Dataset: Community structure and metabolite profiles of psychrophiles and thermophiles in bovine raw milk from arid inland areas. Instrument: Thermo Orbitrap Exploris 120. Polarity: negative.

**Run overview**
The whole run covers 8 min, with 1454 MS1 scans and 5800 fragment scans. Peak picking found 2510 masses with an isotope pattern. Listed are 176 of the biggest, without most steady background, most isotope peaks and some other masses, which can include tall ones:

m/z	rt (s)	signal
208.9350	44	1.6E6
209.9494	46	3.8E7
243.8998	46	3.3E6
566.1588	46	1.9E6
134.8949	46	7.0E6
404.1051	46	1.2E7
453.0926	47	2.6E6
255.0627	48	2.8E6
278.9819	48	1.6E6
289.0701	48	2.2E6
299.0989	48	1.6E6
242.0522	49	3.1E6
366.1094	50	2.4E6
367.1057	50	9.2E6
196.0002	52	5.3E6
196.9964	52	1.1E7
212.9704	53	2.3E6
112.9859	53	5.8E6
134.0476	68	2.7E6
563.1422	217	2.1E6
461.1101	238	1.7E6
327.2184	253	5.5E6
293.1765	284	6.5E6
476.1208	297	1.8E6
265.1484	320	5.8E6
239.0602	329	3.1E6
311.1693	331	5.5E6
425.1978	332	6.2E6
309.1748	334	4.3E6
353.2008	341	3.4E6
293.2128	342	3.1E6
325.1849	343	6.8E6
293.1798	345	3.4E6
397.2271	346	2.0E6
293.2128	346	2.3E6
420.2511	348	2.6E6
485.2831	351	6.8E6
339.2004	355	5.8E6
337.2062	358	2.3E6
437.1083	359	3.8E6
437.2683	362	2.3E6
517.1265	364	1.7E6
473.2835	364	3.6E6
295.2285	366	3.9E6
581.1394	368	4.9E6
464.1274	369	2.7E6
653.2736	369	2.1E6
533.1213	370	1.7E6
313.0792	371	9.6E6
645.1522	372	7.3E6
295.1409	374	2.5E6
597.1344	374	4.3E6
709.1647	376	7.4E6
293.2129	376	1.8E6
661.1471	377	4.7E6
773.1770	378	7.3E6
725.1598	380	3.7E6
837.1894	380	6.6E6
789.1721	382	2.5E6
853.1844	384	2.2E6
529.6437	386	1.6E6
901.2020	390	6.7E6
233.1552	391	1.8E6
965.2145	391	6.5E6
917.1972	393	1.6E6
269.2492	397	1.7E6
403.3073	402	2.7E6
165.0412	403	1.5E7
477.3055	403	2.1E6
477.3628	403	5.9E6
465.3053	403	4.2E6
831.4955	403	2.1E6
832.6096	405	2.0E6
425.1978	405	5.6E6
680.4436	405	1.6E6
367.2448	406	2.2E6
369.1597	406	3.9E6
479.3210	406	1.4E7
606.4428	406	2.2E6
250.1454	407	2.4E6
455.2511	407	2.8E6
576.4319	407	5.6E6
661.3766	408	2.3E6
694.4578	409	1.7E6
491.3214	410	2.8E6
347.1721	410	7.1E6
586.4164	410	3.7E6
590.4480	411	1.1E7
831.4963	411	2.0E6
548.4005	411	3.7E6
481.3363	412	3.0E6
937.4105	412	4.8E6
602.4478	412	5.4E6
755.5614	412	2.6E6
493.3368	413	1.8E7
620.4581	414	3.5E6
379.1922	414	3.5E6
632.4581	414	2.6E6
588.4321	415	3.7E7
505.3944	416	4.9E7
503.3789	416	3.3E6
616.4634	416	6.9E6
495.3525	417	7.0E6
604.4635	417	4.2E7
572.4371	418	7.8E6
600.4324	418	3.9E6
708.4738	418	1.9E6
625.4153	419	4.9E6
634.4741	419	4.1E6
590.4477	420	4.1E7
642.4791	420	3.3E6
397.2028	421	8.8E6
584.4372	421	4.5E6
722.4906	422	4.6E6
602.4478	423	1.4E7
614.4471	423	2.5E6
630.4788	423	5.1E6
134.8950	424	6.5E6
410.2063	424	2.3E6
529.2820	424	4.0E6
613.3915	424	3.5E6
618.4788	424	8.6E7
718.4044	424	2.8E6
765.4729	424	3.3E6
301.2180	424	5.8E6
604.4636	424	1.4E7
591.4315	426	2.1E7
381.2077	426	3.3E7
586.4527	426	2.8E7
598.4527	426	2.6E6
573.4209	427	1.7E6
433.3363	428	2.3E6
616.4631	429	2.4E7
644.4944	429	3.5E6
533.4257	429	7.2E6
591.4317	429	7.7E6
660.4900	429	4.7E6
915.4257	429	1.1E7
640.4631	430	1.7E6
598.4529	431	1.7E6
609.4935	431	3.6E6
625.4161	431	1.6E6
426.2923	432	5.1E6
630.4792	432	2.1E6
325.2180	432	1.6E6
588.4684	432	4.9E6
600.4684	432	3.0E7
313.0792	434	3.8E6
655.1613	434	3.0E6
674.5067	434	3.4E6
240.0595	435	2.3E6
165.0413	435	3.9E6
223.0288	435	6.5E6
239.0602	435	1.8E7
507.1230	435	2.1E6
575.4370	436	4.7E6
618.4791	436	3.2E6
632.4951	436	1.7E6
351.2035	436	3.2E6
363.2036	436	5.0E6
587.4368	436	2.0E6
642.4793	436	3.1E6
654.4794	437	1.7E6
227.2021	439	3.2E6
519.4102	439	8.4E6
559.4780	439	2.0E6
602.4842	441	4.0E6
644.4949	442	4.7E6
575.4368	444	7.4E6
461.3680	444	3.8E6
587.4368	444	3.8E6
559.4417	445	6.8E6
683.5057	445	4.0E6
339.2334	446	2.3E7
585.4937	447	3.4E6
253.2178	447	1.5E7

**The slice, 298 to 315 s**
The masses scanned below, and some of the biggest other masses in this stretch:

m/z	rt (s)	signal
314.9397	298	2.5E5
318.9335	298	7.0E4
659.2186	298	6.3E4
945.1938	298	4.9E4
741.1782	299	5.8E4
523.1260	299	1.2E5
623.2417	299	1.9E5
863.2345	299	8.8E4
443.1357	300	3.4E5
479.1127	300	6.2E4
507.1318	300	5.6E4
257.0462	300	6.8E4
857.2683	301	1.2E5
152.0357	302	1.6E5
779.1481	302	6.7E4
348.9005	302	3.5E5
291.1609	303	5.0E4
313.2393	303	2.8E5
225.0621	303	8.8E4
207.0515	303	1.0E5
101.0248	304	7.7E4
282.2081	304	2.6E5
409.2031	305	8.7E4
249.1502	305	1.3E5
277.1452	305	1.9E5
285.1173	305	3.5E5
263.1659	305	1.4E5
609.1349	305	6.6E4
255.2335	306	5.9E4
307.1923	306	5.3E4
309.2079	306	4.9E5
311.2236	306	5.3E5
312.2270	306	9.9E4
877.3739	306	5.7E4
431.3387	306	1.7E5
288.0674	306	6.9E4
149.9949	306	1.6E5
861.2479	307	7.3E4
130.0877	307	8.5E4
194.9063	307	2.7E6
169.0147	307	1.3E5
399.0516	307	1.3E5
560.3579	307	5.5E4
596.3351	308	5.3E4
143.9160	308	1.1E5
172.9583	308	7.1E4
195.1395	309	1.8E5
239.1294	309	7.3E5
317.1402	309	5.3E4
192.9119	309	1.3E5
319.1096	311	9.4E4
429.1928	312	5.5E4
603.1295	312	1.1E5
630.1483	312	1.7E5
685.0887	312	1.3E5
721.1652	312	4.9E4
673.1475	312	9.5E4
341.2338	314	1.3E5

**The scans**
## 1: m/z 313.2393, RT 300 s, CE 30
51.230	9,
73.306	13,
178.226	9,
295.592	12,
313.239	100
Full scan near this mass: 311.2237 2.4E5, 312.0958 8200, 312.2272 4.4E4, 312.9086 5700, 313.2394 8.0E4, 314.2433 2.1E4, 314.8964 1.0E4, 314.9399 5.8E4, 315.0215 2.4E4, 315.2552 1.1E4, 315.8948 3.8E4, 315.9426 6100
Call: Ion formula C18H33O4-; adduct and structure open. A better scan would help confirm this.

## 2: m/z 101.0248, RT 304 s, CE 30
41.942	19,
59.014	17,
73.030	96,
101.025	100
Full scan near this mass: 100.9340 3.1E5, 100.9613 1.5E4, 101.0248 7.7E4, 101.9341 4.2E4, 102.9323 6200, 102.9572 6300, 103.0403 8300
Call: Ion formula C4H5O3-; adduct and structure open.
Assigned peaks:
  101.025 precursor
  73.030 C3H5O2- loss of CO
  59.014 C2H3O2- loss of C2H2O

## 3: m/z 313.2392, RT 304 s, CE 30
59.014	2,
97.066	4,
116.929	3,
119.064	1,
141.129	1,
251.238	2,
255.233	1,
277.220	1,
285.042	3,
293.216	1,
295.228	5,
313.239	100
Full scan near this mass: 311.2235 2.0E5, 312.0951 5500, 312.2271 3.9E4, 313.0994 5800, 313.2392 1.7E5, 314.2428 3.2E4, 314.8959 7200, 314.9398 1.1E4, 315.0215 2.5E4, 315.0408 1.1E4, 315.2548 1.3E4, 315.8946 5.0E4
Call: Ion formula C18H33O4-; adduct and structure open. Class: Fatty Acyls.
Assigned peaks:
  313.239 precursor
  295.228 C18H31O3- loss of H2O
  255.233 C16H31O2- loss of C2H2O2
  251.238 C17H31O- loss of CH2O3
  141.129 C9H17O- loss of C9H16O3
  97.066 C6H9O-
  59.014 C2H3O2-

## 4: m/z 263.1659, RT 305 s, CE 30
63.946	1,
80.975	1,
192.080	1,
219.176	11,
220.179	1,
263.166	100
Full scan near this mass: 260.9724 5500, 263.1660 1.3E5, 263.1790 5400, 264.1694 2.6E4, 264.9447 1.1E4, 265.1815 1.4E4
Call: Likely formula C16H24O3 ([M-H]-, ion C16H23O3-).
Assigned peaks:
  263.166 precursor
  219.176 C15H23O- loss of CO2
Candidates for C16H24O3 [M-H]-, with the chance of each:
  2-(3,5-ditert-butyl-4-hydroxyphenyl)acetic acid, CC(C)(C)c1cc(CC(=O)O)cc(C(C)(C)C)c1O (0.12)
  2-hydroxy-6-nonylbenzoic acid, CCCCCCCCCc1cccc(O)c1C(=O)O (0.07)
  (3-hexyl-2-propylphenyl) hydrogen carbonate, CCCCCCc1cccc(OC(=O)O)c1CCC (0.05)
  (3-butyl-2-pentylphenyl) hydrogen carbonate, CCCCCc1c(CCCC)cccc1OC(=O)O (0.04)
  something else (0.72)

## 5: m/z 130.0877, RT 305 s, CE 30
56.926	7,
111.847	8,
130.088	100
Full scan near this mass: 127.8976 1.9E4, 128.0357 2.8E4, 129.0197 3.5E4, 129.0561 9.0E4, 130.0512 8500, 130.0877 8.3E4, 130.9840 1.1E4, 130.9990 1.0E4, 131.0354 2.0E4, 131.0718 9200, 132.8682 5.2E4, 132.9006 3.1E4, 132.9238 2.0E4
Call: Ion formula C6H12NO2-; adduct and structure open. A better scan would help confirm this.

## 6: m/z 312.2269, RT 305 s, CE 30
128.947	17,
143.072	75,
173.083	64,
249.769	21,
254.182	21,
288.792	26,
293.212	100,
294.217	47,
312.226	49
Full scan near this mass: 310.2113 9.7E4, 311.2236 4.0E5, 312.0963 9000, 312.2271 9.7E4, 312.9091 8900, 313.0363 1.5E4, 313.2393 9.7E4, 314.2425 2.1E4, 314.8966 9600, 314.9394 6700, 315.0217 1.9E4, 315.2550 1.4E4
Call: Best ion formula, uncertain: C18H31O4-. What was isolated is the M+1 isotope of that ion.

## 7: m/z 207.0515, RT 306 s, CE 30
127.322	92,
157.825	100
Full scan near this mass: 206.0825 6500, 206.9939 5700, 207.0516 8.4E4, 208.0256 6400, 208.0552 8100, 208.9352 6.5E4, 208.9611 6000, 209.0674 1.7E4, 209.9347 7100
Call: Ion formula C7H11O7-; adduct and structure open. A better scan would help confirm this. Some main peaks are unassigned, so the spectrum may be mixed.

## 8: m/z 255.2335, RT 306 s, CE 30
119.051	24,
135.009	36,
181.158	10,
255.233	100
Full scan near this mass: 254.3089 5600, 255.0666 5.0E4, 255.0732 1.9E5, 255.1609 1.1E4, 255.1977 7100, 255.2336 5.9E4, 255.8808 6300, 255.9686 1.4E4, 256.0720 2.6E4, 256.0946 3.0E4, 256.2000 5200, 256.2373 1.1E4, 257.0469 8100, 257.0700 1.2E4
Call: Best ion formula, uncertain: C16H31O2-. The spectrum may be mixed.

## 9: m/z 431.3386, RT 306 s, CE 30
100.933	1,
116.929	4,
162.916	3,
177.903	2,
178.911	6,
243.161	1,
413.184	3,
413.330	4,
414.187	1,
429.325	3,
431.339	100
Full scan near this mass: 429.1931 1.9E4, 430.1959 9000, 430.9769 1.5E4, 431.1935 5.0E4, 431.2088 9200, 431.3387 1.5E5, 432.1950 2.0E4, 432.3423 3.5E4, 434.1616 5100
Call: Best ion formula, uncertain: C24H47O6-.

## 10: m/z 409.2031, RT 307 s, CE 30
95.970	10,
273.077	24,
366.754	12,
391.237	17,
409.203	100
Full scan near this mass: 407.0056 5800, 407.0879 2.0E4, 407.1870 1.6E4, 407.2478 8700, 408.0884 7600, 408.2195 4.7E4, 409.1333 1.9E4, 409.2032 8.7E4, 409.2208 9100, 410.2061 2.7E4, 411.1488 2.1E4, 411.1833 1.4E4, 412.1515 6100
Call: Best ion formula, uncertain: C25H29O5-.

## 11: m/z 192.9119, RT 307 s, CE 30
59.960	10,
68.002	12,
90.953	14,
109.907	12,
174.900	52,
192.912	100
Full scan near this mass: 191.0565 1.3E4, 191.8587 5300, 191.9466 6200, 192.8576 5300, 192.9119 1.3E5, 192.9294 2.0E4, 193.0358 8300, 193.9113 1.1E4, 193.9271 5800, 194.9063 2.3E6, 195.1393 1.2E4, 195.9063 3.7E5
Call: Reads as inorganic or metal-containing ion.

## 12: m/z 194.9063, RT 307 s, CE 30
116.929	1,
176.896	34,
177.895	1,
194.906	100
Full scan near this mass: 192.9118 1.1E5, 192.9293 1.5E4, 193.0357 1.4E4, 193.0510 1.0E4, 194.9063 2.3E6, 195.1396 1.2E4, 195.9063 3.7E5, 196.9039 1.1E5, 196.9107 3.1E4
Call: Reads as inorganic or metal-containing ion.

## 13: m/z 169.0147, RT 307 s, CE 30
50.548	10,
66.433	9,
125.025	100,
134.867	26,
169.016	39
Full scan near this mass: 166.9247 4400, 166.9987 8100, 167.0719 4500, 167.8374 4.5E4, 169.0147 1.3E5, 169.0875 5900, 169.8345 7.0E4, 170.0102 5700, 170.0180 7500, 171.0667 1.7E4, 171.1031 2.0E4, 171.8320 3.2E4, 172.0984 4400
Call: [M-H]- of C7H6O5; best candidate, uncertain: Gallic acid, O=C(O)c1cc(O)c(O)c(O)c1.
Assigned peaks:
  169.016 precursor
  125.025 C6H5O3- loss of CO2
Candidates for C7H6O5 [M-H]-, with the chance of each:
  Gallic acid, O=C(O)c1cc(O)c(O)c(O)c1 (0.52)
  Phloroglucinol carboxylic acid, O=C(O)c1c(O)cc(O)cc1O (0.08)
  something else (0.40)

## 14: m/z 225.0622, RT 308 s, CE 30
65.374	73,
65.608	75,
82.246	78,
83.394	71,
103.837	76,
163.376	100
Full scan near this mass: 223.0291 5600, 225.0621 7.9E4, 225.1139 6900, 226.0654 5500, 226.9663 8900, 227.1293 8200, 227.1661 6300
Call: Ion formula C7H13O8-; adduct and structure open. A better scan would help confirm this. Some main peaks are unassigned, so the spectrum may be mixed.

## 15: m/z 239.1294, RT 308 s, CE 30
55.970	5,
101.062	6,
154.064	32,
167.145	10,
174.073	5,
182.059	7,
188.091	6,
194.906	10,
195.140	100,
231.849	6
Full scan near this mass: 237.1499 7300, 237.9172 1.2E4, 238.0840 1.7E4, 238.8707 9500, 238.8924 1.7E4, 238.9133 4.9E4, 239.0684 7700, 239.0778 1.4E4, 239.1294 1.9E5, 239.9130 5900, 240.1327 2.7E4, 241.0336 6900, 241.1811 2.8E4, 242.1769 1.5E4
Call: Likely formula C13H20O4 ([M-H]-, ion C13H19O4-).
Assigned peaks:
  195.140 C12H19O2- loss of CO2
  167.145 C11H19O- loss of C2O3
  154.064 C8H10O3-•
  101.062 C5H9O2- loss of C8H10O2
Candidates for C13H20O4 [M-H]-, with the chance of each:
  CC(C)CC(=O)C1=C(O)C(CC(C)C)OC1=O (0.07)
  CC(C)(C)C(=O)C1(O)OC(=O)C=C1C(C)(C)C (in silico) (0.07)
  something else (0.86)

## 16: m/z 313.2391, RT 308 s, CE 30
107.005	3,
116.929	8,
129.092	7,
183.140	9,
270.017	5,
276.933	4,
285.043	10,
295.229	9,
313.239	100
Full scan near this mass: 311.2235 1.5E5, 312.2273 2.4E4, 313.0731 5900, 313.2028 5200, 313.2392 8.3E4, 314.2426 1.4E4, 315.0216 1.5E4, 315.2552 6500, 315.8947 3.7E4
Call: Ion formula C18H33O4-; adduct and structure open.

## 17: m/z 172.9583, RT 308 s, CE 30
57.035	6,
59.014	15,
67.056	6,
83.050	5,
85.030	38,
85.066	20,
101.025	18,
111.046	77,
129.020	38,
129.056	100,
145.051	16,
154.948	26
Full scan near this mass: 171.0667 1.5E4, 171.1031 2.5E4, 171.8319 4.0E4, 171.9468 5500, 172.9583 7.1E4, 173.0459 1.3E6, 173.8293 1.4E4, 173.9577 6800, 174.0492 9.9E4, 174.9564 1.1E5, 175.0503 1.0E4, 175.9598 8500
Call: No formula scored well. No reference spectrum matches. The spectrum may be mixed.

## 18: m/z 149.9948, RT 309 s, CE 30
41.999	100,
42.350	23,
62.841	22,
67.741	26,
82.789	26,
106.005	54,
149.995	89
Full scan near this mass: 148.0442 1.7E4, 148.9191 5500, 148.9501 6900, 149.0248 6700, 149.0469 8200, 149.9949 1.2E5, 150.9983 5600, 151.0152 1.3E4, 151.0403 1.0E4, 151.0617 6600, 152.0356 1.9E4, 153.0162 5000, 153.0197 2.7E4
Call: Likely formula C5HN3O3 ([M-H]-, ion C5N3O3-).

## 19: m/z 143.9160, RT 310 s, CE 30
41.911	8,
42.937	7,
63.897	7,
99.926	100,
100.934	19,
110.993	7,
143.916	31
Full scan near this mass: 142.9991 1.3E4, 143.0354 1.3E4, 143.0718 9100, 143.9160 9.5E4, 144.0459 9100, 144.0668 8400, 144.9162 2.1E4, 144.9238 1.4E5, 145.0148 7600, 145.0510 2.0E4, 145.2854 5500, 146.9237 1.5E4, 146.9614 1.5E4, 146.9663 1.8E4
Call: Reads as inorganic or metal-containing ion.

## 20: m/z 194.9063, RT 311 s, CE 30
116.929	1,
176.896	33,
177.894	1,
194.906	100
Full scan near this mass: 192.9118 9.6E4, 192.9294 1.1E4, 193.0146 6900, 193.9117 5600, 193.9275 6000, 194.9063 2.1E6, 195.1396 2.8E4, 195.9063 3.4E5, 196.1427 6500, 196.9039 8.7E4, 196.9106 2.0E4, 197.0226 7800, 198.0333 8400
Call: Reads as inorganic or metal-containing ion.

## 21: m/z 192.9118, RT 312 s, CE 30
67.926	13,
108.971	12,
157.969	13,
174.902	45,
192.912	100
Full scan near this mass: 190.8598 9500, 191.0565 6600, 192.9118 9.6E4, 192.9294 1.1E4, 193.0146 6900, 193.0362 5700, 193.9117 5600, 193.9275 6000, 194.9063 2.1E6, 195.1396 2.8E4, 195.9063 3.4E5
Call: Reads as inorganic or metal-containing ion.

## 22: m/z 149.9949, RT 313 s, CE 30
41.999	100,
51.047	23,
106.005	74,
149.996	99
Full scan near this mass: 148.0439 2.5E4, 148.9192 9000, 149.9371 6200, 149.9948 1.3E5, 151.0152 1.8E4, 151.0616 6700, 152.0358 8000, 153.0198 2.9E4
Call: Best ion formula, uncertain: C5N3O3-.

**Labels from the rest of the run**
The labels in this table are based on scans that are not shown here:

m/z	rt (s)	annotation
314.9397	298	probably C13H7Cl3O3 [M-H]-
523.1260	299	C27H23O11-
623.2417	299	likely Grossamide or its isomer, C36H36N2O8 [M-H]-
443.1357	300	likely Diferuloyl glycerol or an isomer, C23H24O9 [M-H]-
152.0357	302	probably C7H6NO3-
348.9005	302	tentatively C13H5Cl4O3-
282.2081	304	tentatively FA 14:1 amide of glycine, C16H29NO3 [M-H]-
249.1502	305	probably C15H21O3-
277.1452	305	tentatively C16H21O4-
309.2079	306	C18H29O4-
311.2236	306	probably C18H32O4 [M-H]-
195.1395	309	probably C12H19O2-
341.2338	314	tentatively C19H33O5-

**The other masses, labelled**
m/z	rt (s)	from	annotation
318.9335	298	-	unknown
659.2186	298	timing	probably [M+Cl]- of the molecule that gives 623.2417 (likely Grossamide or its isomer)
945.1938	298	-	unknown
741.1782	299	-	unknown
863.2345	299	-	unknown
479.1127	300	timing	probably [M+Cl]- of the molecule that gives 443.1357 (likely Diferuloyl glycerol or an isomer)
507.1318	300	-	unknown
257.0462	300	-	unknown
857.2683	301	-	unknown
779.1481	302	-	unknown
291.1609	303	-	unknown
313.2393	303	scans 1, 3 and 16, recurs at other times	probably C18H33O4- (perhaps background, or a peak's tail)
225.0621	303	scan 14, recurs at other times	probably C7H13O8- (the spectrum may be mixed) (perhaps background, or a peak's tail)
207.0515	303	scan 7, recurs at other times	probably C7H11O7- (the spectrum may be mixed) (perhaps background, or a peak's tail)
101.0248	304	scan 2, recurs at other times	C4H5O3- (perhaps background, or a peak's tail)
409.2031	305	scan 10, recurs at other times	tentatively C25H29O5- (perhaps background, or a peak's tail)
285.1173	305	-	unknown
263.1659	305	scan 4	probably C16H24O3 [M-H]-
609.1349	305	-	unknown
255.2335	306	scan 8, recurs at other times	tentatively C16H31O2- (the spectrum may be mixed) (perhaps background, or a peak's tail)
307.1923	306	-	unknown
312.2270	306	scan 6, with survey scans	probably an isotope peak of 311.2236
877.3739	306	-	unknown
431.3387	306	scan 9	tentatively C24H47O6-
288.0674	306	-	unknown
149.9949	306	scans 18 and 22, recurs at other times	probably C5HN3O3 [M-H]- (perhaps background, or a peak's tail)
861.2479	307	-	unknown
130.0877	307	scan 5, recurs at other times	probably C6H12NO2- (perhaps background, or a peak's tail)
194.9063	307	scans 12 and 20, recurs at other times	probably an inorganic or metal-containing ion (perhaps background, or a peak's tail)
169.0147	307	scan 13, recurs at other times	tentatively Gallic acid, C7H6O5 [M-H]- (perhaps background, or a peak's tail)
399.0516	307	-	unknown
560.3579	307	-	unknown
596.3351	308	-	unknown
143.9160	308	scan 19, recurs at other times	probably an inorganic or metal-containing ion (perhaps background, or a peak's tail)
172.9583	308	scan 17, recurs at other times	unknown (perhaps background, or a peak's tail)
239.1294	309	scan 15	probably C13H20O4 [M-H]-
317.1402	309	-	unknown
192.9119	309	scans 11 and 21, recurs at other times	probably an inorganic or metal-containing ion (perhaps background, or a peak's tail)
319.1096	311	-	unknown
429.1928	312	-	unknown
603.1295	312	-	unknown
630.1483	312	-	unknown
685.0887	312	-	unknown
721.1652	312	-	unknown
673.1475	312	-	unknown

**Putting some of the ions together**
- At 299 s, 2 masses probably come from one molecule, likely Grossamide or its isomer (C36H36N2O8): 623.2417 [M-H]- and 659.2186 [M+Cl]-.
- At 300 s, 2 masses probably come from one molecule, likely Diferuloyl glycerol or an isomer (C23H24O9): 443.1357 [M-H]- and 479.1127 [M+Cl]-.